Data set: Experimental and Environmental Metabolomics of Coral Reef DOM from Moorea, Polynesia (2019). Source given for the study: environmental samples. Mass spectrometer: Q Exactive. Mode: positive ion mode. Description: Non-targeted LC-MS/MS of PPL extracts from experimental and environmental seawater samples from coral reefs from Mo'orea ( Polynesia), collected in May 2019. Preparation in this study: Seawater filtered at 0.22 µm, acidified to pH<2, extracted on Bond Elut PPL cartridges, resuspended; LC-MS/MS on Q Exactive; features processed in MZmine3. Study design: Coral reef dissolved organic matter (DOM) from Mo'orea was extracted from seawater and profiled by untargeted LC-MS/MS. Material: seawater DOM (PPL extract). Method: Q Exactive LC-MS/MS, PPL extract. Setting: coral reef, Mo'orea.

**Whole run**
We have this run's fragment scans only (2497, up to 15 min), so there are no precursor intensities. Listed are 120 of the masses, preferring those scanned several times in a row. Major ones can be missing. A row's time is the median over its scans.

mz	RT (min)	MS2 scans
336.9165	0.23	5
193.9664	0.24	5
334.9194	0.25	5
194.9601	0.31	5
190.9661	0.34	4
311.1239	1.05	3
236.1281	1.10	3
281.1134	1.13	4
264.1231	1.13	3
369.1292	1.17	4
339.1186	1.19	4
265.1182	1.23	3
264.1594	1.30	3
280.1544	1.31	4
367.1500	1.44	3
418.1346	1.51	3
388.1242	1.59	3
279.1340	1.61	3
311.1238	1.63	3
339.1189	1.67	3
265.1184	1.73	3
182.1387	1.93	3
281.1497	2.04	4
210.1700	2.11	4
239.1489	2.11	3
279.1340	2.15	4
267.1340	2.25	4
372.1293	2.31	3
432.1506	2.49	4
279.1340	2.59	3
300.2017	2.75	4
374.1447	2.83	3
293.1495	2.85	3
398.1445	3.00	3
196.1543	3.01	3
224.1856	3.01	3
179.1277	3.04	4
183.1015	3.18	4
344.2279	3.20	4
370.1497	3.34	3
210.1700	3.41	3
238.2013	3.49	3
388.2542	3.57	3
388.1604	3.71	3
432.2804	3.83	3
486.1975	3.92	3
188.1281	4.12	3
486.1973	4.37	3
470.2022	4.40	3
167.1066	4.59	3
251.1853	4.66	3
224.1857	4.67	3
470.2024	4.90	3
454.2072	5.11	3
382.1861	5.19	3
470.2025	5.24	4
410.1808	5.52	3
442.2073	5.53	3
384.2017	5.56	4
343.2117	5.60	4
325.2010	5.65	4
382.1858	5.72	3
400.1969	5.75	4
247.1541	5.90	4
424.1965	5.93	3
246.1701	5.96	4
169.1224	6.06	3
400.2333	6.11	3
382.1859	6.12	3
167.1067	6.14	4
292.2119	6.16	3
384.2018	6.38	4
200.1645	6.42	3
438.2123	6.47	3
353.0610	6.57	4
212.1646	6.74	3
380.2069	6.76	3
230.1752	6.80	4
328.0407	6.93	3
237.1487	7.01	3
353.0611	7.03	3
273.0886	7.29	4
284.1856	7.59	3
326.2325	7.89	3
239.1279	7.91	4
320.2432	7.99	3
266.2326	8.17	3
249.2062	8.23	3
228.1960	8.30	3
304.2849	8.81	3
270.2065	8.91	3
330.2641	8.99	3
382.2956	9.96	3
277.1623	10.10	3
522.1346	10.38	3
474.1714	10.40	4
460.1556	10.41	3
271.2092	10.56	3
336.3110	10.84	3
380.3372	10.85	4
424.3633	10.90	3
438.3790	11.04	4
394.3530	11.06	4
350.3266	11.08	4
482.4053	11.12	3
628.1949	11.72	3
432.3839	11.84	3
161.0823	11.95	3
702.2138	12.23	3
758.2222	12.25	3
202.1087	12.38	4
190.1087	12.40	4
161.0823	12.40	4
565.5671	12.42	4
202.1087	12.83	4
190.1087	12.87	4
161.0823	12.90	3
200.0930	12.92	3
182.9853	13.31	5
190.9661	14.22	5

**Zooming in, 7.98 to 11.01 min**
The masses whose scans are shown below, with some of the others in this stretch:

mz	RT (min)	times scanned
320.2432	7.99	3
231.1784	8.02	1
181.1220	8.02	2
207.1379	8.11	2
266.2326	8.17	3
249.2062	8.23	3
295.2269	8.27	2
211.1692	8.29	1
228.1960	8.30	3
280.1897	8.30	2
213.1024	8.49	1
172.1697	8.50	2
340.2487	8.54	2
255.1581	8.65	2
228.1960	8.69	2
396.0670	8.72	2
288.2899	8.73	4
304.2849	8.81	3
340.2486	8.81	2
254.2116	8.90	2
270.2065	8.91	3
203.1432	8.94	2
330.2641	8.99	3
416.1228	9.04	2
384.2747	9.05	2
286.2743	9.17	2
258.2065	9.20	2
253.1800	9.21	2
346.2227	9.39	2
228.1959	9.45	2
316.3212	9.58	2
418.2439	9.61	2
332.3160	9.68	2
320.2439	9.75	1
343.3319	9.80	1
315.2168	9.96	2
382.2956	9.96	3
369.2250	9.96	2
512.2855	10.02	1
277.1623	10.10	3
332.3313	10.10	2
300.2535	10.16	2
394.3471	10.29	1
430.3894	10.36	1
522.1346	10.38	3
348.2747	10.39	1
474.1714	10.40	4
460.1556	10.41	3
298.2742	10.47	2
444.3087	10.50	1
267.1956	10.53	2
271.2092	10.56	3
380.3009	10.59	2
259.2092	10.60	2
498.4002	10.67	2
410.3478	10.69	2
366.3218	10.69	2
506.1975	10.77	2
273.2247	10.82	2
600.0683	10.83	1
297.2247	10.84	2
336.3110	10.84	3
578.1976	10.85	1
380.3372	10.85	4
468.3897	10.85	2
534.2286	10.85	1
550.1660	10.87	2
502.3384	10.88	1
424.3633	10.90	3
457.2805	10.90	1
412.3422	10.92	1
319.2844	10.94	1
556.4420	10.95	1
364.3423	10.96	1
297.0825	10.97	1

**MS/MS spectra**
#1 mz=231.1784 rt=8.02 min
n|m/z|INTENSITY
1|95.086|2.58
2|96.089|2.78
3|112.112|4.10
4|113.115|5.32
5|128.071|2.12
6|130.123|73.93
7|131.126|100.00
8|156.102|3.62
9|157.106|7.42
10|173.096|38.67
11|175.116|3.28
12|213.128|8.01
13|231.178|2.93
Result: The ion is C12H24NO3+. What was isolated is the M+1 isotope of that ion.

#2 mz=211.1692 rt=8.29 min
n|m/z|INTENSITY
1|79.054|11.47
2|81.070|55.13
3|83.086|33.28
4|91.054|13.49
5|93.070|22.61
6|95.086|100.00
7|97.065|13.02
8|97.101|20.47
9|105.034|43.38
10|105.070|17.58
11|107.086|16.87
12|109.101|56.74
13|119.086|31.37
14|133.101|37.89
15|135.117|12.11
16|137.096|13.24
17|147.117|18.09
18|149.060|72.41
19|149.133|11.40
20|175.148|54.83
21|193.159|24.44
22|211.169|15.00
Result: Likely formula C13H22O2 ([M+H]+, ion C13H23O2+). Estimated probability 0.83.
Peak assignments: m/z 79.054 C6H7+ | m/z 81.070 C6H9+ | m/z 83.086 C6H11+ | m/z 91.054 C7H7+ | m/z 93.070 C7H9+ | m/z 95.086 C7H11+ | m/z 97.065 C6H9O+ | m/z 97.101 C7H13+ | m/z 105.070 C8H9+ | m/z 107.086 C8H11+ | m/z 109.101 C8H13+ | m/z 133.101 C10H13+ | m/z 135.117 C10H15+ (loss of C3H8O2) | m/z 137.096 C9H13O+ (loss of C4H10O) | m/z 147.117 C11H15+ | m/z 149.133 C11H17+ (loss of C2H6O2) | m/z 175.148 C13H19+ (loss of 2 H2O) | m/z 193.159 C13H21O+ (loss of H2O) | m/z 211.169 C13H23O2+ precursor

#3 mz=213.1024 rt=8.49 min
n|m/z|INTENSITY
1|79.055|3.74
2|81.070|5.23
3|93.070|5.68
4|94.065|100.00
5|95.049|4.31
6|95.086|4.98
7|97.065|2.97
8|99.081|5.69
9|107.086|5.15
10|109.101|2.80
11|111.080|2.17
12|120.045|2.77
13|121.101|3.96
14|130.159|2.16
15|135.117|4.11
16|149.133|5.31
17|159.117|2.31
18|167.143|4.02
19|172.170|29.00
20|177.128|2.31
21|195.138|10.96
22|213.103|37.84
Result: C13H12N2O, seen as [M+H]+; assigned to 1,3-Diphenylurea, O=C(Nc1ccccc1)Nc1ccccc1. Estimated probability 0.99. Class: Benzene and substituted derivatives.
Chance of each structure for C13H12N2O [M+H]+: 1,3-Diphenylurea, O=C(Nc1ccccc1)Nc1ccccc1: 99% | something else: 1%
Peak assignments: m/z 81.070 C6H9+ | m/z 93.070 C7H9+ | m/z 94.065 C6H8N+ from *Nc1ccccc1 | m/z 95.049 C6H7O+ | m/z 213.103 C13H13N2O+ precursor

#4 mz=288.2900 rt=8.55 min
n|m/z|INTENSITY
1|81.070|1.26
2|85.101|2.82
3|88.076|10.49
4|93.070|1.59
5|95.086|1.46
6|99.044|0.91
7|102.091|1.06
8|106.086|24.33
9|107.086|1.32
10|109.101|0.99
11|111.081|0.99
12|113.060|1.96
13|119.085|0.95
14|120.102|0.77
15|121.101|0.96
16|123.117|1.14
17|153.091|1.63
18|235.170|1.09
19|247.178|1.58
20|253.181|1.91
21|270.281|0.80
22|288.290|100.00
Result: The ion is C17H38NO2+. Estimated probability 1.00.
Peak assignments: m/z 81.070 C6H9+ | m/z 85.101 C6H13+ | m/z 93.070 C7H9+ | m/z 95.086 C7H11+ | m/z 107.086 C8H11+ | m/z 109.101 C8H13+ | m/z 111.081 C7H11O+ | m/z 123.117 C9H15+ | m/z 288.290 C17H38NO2+ precursor

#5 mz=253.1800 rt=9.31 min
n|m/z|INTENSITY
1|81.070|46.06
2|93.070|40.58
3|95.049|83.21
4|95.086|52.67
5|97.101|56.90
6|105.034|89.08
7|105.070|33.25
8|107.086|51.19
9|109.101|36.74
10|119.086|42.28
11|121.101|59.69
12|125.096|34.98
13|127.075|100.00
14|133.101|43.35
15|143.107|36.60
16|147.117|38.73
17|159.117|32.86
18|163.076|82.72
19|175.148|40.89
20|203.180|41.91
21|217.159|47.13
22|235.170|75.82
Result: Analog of 1-methyl-4-(6-methylhept-5-en-2-yl)-2,3-dioxabicyclo[2.2.2]oct-5-ene (CC(C)=CCCC(C)C12C=CC(C)(CC1)OO2); mass difference +15.9949, +O. So [M+H]+ of C15H24O3. The formula is firmer than the structure.
Peak assignments: m/z 81.070 C6H9+ | m/z 93.070 C7H9+ | m/z 95.049 C6H7O+ | m/z 95.086 C7H11+ | m/z 97.101 C7H13+ | m/z 105.070 C8H9+ | m/z 107.086 C8H11+ | m/z 109.101 C8H13+ | m/z 119.086 C9H11+ | m/z 121.101 C9H13+ | m/z 125.096 C8H13O+ | m/z 127.075 C7H11O2+ | m/z 133.101 C10H13+ | m/z 147.117 C11H15+ | m/z 159.117 C12H15+ | m/z 175.148 C13H19+ (loss of C2H6O3) | m/z 217.159 C15H21O+ (loss of 2 H2O) | m/z 235.170 C15H23O2+ (loss of H2O)

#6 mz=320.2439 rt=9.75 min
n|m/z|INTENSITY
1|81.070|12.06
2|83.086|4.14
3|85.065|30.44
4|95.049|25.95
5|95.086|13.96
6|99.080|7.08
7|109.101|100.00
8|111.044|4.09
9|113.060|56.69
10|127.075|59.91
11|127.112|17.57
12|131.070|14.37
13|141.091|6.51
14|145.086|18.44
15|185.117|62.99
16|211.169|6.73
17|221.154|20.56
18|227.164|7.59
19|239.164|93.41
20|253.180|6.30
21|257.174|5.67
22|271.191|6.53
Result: Likely formula C16H30O5 ([M+NH4]+, ion C16H34NO5+). Estimated probability 0.91.
Peak assignments: m/z 81.070 C6H9+ | m/z 83.086 C6H11+ | m/z 85.065 C5H9O+ | m/z 95.049 C6H7O+ | m/z 95.086 C7H11+ | m/z 99.080 C6H11O+ | m/z 109.101 C8H13+ | m/z 111.044 C6H7O2+ | m/z 113.060 C6H9O2+ | m/z 127.075 C7H11O2+ | m/z 127.112 C8H15O+ | m/z 131.070 C6H11O3+ | m/z 141.091 C8H13O2+ | m/z 145.086 C7H13O3+ | m/z 211.169 C13H23O2+ | m/z 221.154 C14H21O2+ | m/z 227.164 C13H23O3+ | m/z 239.164 C14H23O3+ | m/z 253.180 C15H25O3+ | m/z 257.174 C14H25O4+ | m/z 271.191 C15H27O4+

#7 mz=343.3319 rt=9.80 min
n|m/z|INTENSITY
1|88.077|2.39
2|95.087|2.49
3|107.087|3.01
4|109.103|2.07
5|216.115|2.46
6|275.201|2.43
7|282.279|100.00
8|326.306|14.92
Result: Likely formula C20H42N2O2 ([M+H]+, ion C20H43N2O2+). Estimated probability 0.99.
Peak assignments: m/z 282.279 C18H36NO+ (loss of C2H7NO) | m/z 326.306 C20H40NO2+ (loss of NH3)

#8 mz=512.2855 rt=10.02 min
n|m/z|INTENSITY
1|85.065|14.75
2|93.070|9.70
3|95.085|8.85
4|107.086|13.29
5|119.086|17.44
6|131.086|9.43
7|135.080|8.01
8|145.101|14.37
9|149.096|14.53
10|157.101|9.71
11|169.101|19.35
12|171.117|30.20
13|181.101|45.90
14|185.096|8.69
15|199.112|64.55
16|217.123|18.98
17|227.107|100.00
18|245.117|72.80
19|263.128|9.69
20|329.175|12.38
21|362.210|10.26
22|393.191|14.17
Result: Likely formula C26H38O9 ([M+NH4]+, ion C26H42NO9+). Estimated probability 0.99.
Peak assignments: m/z 85.065 C5H9O+ | m/z 93.070 C7H9+ | m/z 95.085 C7H11+ | m/z 107.086 C8H11+ | m/z 119.086 C9H11+ | m/z 131.086 C10H11+ | m/z 135.080 C9H11O+ | m/z 145.101 C11H13+ | m/z 149.096 C10H13O+ | m/z 157.101 C12H13+ | m/z 169.101 C13H13+ | m/z 171.117 C13H15+ | m/z 181.101 C14H13+ | m/z 185.096 C13H13O+ | m/z 199.112 C14H15O+ | m/z 217.123 C14H17O2+ | m/z 227.107 C15H15O2+ | m/z 245.117 C15H17O3+ | m/z 263.128 C15H19O4+ | m/z 362.210 C21H30O5+• | m/z 393.191 C21H29O7+

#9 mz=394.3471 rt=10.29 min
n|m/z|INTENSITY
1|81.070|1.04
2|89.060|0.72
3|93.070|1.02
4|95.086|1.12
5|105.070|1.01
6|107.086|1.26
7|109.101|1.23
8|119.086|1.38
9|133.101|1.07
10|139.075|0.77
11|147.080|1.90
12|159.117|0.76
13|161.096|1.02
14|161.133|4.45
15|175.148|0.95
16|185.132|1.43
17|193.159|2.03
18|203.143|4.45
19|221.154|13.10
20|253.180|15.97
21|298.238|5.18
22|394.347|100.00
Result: By mass alone: 161.133 C12H17+, 133.101 C10H13+, 119.086 C9H11+, 109.101 C8H13+, 107.086 C8H11+, 105.070 C8H9+, 95.086 C7H11+, 93.070 C7H9+, 81.070 C6H9+.

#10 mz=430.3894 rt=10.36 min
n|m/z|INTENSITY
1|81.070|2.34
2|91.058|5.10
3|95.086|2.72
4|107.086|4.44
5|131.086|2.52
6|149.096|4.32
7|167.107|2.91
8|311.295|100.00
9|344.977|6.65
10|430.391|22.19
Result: The ion is C25H52NO4+. Estimated probability 0.99.
Peak assignments: m/z 107.086 C8H11+ | m/z 149.096 C10H13O+ | m/z 311.295 C20H39O2+ | m/z 430.391 C25H52NO4+ precursor

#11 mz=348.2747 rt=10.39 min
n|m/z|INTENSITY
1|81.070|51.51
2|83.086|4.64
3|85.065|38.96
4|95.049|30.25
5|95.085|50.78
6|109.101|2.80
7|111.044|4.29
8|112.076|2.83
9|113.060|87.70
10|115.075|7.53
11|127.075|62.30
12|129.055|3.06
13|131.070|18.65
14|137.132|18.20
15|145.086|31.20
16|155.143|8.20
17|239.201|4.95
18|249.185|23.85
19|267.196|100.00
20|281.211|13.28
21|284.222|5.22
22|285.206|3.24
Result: Likely formula C18H34O5 ([M+NH4]+, ion C18H38NO5+). Estimated probability 0.94.
Peak assignments: m/z 81.070 C6H9+ | m/z 83.086 C6H11+ | m/z 85.065 C5H9O+ | m/z 95.049 C6H7O+ | m/z 95.085 C7H11+ | m/z 111.044 C6H7O2+ | m/z 113.060 C6H9O2+ | m/z 115.075 C6H11O2+ | m/z 127.075 C7H11O2+ | m/z 131.070 C6H11O3+ | m/z 137.132 C10H17+ | m/z 145.086 C7H13O3+ | m/z 155.143 C10H19O+ | m/z 239.201 C15H27O2+ | m/z 249.185 C16H25O2+ | m/z 267.196 C16H27O3+ | m/z 281.211 C17H29O3+ | m/z 284.222 C16H30NO3+

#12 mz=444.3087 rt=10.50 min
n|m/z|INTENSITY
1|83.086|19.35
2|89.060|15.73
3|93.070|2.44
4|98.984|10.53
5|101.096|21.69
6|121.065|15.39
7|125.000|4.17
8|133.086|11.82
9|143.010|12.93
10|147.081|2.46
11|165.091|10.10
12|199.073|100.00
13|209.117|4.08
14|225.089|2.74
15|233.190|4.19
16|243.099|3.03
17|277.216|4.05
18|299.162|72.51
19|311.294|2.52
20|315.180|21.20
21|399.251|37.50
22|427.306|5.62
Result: Best ion formula, uncertain: C20H47NO7P+. Estimated probability 0.85.
Peak assignments: m/z 83.086 C6H11+ | m/z 89.060 C4H9O2+ | m/z 98.984 H4O4P+ | m/z 101.096 C6H13O+ | m/z 121.065 C8H9O+ | m/z 125.000 C2H6O4P+ | m/z 133.086 C6H13O3+ | m/z 143.010 C2H8O5P+ | m/z 165.091 C10H13O2+ | m/z 199.073 C6H16O5P+ | m/z 209.117 C12H17O3+ | m/z 233.190 C16H25O+ | m/z 277.216 C18H29O2+ | m/z 299.162 C12H28O6P+ | m/z 399.251 C18H40O7P+ (loss of C2H7N)

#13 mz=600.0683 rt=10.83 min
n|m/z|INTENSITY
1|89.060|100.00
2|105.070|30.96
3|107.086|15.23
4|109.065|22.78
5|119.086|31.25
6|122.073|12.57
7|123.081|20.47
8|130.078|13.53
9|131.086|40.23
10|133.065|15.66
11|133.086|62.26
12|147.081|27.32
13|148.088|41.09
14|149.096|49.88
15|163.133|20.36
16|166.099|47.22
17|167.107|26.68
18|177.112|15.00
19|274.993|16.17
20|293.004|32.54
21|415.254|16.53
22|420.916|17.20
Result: By mass alone: 163.133 C8H19O3+, 149.096 C10H13O+, 133.086 C6H13O3+, 131.086 C10H11+, 123.081 C8H11O+, 119.086 C9H11+, 109.065 C7H9O+, 107.086 C8H11+, 105.070 C8H9+, 89.060 C4H9O2+.

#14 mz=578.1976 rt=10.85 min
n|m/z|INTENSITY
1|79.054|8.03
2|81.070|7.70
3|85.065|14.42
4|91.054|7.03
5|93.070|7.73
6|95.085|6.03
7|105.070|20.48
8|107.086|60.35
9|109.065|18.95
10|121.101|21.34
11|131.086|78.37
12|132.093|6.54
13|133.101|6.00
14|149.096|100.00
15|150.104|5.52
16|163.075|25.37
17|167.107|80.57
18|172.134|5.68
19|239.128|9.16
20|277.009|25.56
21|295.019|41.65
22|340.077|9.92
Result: By mass alone: 172.134 C9H18NO2+, 149.096 C10H13O+, 133.101 C10H13+, 131.086 C10H11+, 121.101 C9H13+, 109.065 C7H9O+, 107.086 C8H11+, 105.070 C8H9+, 95.085 C7H11+, 93.070 C7H9+, 91.054 C7H7+, 85.065 C5H9O+, 81.070 C6H9+, 79.054 C6H7+. Formula candidates: C26H32N3O12+ 0.23.

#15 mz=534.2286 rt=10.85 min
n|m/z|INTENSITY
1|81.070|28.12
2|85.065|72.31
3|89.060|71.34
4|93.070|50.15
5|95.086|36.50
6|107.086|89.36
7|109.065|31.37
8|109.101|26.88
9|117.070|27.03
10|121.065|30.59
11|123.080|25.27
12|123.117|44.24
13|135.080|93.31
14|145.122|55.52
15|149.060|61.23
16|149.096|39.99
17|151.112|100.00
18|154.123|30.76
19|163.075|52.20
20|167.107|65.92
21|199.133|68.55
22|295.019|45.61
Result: By mass alone: 154.123 C9H16NO+, 151.112 C10H15O+, 149.096 C10H13O+, 145.122 C8H17O2+, 135.080 C9H11O+, 123.117 C9H15+, 123.080 C8H11O+, 121.065 C8H9O+, 117.070 C9H9+, 109.101 C8H13+, 109.065 C7H9O+, 107.086 C8H11+, 95.086 C7H11+, 93.070 C7H9+, 89.060 C4H9O2+, 85.065 C5H9O+, 81.070 C6H9+. Formula candidates: C34H32NO5+ 0.32.

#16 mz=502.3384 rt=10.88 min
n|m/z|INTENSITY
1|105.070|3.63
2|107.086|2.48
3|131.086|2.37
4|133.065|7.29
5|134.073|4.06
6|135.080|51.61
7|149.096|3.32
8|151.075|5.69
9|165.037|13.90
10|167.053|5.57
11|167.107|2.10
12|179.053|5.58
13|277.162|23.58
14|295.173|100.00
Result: Best ion formula, uncertain: C26H48NO8+. A better scan would help confirm this.

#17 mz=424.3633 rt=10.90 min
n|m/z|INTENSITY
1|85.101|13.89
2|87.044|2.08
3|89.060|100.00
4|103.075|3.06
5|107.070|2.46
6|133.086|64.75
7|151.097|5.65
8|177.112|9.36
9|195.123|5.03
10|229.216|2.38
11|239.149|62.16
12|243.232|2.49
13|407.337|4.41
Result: [M+NH4]+ of C22H46O6; probably Laureth-5, CCCCCCCCCCCCOCCOCCOCCOCCOCCO or a near isomer. Estimated probability 0.80.
Peak assignments: m/z 85.101 C6H13+ | m/z 151.097 C6H15O4+ | m/z 195.123 C8H19O5+ | m/z 239.149 C10H23O6+ | m/z 407.337 C22H47O6+ (loss of NH3)

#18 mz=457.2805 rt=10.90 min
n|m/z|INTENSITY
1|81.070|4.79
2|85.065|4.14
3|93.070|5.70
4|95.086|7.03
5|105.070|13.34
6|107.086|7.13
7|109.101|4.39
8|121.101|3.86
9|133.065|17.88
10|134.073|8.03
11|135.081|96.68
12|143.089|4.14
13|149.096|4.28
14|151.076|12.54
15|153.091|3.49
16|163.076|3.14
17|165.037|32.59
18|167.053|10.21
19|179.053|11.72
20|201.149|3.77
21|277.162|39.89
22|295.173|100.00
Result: Likely formula C25H44O3S2 ([M+H]+, ion C25H45O3S2+). Estimated probability 0.80.
Peak assignments: m/z 81.070 C6H9+ | m/z 85.065 C5H9O+ | m/z 93.070 C7H9+ | m/z 95.086 C7H11+ | m/z 105.070 C8H9+ | m/z 107.086 C8H11+ | m/z 109.101 C8H13+ | m/z 133.065 C9H9O+ | m/z 135.081 C9H11O+ | m/z 143.089 C8H15S+ | m/z 149.096 C10H13O+ | m/z 151.076 C9H11O2+ | m/z 165.037 C9H9OS+ | m/z 167.053 C9H11OS+ | m/z 179.053 C10H11OS+ | m/z 277.162 C17H25OS+ | m/z 295.173 C17H27O2S+

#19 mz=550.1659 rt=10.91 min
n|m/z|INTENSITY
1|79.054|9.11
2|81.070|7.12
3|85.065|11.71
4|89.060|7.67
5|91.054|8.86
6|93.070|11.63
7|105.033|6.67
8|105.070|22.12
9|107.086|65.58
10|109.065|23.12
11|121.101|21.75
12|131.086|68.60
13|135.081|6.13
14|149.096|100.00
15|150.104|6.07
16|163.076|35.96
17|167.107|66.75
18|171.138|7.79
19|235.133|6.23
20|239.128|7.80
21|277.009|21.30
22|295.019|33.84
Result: By mass alone: 171.138 C10H19O2+, 149.096 C10H13O+, 135.081 C9H11O+, 131.086 C10H11+, 121.101 C9H13+, 109.065 C7H9O+, 107.086 C8H11+, 105.070 C8H9+, 93.070 C7H9+, 91.054 C7H7+, 89.060 C4H9O2+, 85.065 C5H9O+, 81.070 C6H9+, 79.054 C6H7+.

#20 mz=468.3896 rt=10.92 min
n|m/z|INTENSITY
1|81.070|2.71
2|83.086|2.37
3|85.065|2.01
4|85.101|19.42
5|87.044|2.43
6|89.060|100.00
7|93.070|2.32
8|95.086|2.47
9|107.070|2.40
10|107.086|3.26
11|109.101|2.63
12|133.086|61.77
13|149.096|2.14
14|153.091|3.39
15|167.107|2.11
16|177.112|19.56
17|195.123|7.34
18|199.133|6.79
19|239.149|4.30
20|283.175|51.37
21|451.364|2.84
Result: Likely formula C24H50O7 ([M+NH4]+, ion C24H54NO7+). Estimated probability 0.82. Class: Organooxygen compounds.
Chance of each structure for C24H50O7 [M+NH4]+: Hexaethylene glycol monododecyl ether, CCCCCCCCCCCCOCCOCCOCCOCCOCCOCCO: 38% | CCCCCCCCCCC(C)OCCOCCOCCOCCOCCOCCO (in silico): 5% | something else: 57%
Peak assignments: m/z 85.101 C6H13+ | m/z 195.123 C8H19O5+ | m/z 199.133 C11H19O3+ | m/z 239.149 C10H23O6+ | m/z 283.175 C12H27O7+

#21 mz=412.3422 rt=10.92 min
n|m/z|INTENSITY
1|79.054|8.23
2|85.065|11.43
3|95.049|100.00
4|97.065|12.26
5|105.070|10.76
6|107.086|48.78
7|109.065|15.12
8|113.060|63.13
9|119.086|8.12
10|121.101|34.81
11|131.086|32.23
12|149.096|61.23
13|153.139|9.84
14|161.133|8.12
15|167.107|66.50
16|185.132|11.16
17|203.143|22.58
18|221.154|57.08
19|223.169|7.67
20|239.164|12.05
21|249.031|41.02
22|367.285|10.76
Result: Likely formula C24H42O4 ([M+NH4]+, ion C24H46NO4+). Estimated probability 0.83.
Peak assignments: m/z 79.054 C6H7+ | m/z 85.065 C5H9O+ | m/z 95.049 C6H7O+ | m/z 97.065 C6H9O+ | m/z 105.070 C8H9+ | m/z 107.086 C8H11+ | m/z 109.065 C7H9O+ | m/z 113.060 C6H9O2+ | m/z 119.086 C9H11+ | m/z 121.101 C9H13+ | m/z 131.086 C10H11+ | m/z 149.096 C10H13O+ | m/z 161.133 C12H17+ | m/z 167.107 C10H15O2+ | m/z 185.132 C14H17+ | m/z 203.143 C14H19O+ | m/z 221.154 C14H21O2+ | m/z 223.169 C14H23O2+ | m/z 239.164 C14H23O3+ | m/z 367.285 C22H39O4+ (loss of C2H7N)

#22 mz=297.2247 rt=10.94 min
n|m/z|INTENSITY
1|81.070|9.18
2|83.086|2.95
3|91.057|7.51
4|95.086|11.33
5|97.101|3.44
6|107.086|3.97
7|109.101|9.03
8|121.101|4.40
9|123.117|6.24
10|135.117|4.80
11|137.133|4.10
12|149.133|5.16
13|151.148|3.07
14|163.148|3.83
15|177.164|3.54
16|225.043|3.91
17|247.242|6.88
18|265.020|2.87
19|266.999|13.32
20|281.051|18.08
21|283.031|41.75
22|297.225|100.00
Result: By mass alone: 163.148 C12H19+, 151.148 C11H19+, 149.133 C11H17+, 137.133 C10H17+, 135.117 C10H15+, 123.117 C9H15+, 121.101 C9H13+, 109.101 C8H13+, 107.086 C8H11+, 97.101 C7H13+, 95.086 C7H11+, 83.086 C6H11+, 81.070 C6H9+.

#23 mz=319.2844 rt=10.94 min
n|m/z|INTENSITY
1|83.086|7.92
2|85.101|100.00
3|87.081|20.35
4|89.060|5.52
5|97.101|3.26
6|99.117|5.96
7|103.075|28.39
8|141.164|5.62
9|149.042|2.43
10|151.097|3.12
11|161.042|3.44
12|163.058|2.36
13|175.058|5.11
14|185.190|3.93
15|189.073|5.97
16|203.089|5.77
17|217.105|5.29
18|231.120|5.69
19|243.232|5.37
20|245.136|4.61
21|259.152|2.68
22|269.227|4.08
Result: [M+H]+ of C18H38O4; a weak lead is Triethylene Glycol Monododecyl Ether, CCCCCCCCCCCCOCCOCCOCCO or something close to it. Estimated probability 0.57. Class: Organooxygen compounds.
Peak assignments: m/z 83.086 C6H11+ | m/z 85.101 C6H13+ | m/z 87.081 C5H11O+ | m/z 99.117 C7H15+ | m/z 103.075 C5H11O2+ | m/z 141.164 C10H21+ | m/z 243.232 C15H31O2+ (loss of C3H8O2)

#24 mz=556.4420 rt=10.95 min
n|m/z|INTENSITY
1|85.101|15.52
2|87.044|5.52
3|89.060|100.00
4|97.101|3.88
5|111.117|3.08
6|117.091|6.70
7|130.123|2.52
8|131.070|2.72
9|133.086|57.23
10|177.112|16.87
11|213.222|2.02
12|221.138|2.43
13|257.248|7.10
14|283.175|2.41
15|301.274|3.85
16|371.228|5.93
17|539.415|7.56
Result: [M+NH4]+ of C28H58O9; a weak lead is Octaethylene glycol monododecyl ether, CCCCCCCCCCCCOCCOCCOCCOCCOCCOCCOCCOCCO or something close to it. Estimated probability 0.58. Class: Organooxygen compounds.
Peak assignments: m/z 85.101 C6H13+ | m/z 87.044 C4H7O2+ | m/z 89.060 C4H9O2+ | m/z 117.091 C6H13O2+ | m/z 133.086 C6H13O3+ | m/z 177.112 C8H17O4+ | m/z 257.248 C16H33O2+ | m/z 371.228 C16H35O9+ | m/z 539.415 C28H59O9+ (loss of NH3)

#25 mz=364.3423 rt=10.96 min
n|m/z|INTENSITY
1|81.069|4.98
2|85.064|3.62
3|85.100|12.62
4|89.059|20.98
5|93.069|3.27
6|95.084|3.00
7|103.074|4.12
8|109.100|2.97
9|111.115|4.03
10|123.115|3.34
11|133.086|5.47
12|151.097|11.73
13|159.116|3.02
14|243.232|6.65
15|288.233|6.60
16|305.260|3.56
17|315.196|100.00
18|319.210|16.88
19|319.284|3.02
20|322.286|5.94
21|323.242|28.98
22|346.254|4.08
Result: Best ion formula, uncertain: C20H46NO4+. A better scan would help confirm this. Some main peaks are unassigned, so the spectrum may be mixed.

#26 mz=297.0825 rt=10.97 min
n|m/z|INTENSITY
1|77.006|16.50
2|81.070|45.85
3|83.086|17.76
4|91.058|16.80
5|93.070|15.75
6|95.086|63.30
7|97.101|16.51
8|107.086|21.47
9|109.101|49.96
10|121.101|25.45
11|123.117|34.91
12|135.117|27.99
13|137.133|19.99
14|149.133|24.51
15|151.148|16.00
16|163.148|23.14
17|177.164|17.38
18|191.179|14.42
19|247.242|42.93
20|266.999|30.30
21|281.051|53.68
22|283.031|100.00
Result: Reads as metal adduct ion. A better scan would help confirm this. Estimated probability 0.78.

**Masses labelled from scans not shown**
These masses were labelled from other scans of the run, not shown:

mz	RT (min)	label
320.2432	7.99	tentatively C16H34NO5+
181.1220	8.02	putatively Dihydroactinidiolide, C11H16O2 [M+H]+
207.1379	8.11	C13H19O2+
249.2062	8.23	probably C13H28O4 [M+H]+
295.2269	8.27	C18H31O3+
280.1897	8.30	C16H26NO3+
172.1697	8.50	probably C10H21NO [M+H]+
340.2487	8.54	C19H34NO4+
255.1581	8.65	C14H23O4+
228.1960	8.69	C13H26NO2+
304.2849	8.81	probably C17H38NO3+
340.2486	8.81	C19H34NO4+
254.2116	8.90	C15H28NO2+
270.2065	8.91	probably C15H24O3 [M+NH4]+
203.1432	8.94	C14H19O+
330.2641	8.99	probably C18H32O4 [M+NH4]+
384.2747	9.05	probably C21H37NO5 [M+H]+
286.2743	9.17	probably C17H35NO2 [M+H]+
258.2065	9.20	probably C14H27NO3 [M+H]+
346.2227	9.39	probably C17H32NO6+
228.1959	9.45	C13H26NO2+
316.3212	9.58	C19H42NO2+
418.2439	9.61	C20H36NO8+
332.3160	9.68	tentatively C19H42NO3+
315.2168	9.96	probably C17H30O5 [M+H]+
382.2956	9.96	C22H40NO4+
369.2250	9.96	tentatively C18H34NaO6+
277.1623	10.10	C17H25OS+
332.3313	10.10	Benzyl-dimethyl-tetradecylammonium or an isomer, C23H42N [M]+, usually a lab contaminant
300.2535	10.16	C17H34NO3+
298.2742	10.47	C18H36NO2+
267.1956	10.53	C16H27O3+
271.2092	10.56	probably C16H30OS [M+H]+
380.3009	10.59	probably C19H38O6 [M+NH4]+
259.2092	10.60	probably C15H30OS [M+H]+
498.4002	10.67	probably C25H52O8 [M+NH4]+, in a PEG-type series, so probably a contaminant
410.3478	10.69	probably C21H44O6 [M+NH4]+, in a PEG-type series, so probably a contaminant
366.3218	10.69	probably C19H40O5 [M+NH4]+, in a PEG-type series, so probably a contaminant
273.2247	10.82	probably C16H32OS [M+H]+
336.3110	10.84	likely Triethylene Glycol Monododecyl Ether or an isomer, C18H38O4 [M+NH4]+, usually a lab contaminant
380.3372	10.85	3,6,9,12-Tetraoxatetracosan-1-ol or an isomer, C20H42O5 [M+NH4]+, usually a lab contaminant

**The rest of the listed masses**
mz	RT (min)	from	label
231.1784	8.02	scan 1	perhaps an isotope peak of C12H24NO3+
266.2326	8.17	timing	probably [M+NH4]+ of the molecule that gives 249.2062 (C13H28O4)
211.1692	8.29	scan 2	probably C13H22O2 [M+H]+
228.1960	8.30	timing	probably [M+NH4]+ of the molecule that gives 211.1692 (C13H22O2)
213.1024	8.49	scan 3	1,3-Diphenylurea, C13H12N2O [M+H]+, usually a lab contaminant
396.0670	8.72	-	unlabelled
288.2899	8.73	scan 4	C17H38NO2+
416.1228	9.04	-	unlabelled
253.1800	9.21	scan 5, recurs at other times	probably C15H24O3 [M+H]+ (perhaps background, or a peak's tail)
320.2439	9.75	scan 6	probably C16H30O5 [M+NH4]+
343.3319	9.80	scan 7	probably C20H42N2O2 [M+H]+
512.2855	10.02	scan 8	probably C26H38O9 [M+NH4]+
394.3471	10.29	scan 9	unlabelled
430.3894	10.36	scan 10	C25H52NO4+
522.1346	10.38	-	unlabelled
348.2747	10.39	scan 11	probably C18H34O5 [M+NH4]+
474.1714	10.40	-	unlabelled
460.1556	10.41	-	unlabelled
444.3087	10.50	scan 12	tentatively C20H47NO7P+
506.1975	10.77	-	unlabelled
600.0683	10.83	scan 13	unlabelled
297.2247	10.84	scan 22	unlabelled
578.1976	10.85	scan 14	unlabelled
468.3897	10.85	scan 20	probably C24H50O7 [M+NH4]+
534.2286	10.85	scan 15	unlabelled
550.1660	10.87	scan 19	unlabelled
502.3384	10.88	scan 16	tentatively C26H48NO8+
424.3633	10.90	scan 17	likely Laureth-5 or an isomer, C22H46O6 [M+NH4]+, usually a lab contaminant
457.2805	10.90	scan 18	probably C25H44O3S2 [M+H]+
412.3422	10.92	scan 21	probably C24H42O4 [M+NH4]+
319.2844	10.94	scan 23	tentatively Triethylene Glycol Monododecyl Ether or an isomer, C18H38O4 [M+H]+, usually a lab contaminant
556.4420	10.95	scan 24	tentatively Octaethylene glycol monododecyl ether or an isomer, C28H58O9 [M+NH4]+, usually a lab contaminant
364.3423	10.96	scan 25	tentatively C20H46NO4+ (the spectrum may be mixed), in a PEG-type series, so probably a contaminant
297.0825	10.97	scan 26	probably a metal adduct ion

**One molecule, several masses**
- At 8.23 min, 2 masses probably come from one molecule, C13H28O4: 249.2062 [M+H]+ and 266.2326 [M+NH4]+.
- At 8.29 min, 2 masses probably come from one molecule, C13H22O2: 211.1692 [M+H]+ and 228.1960 [M+NH4]+.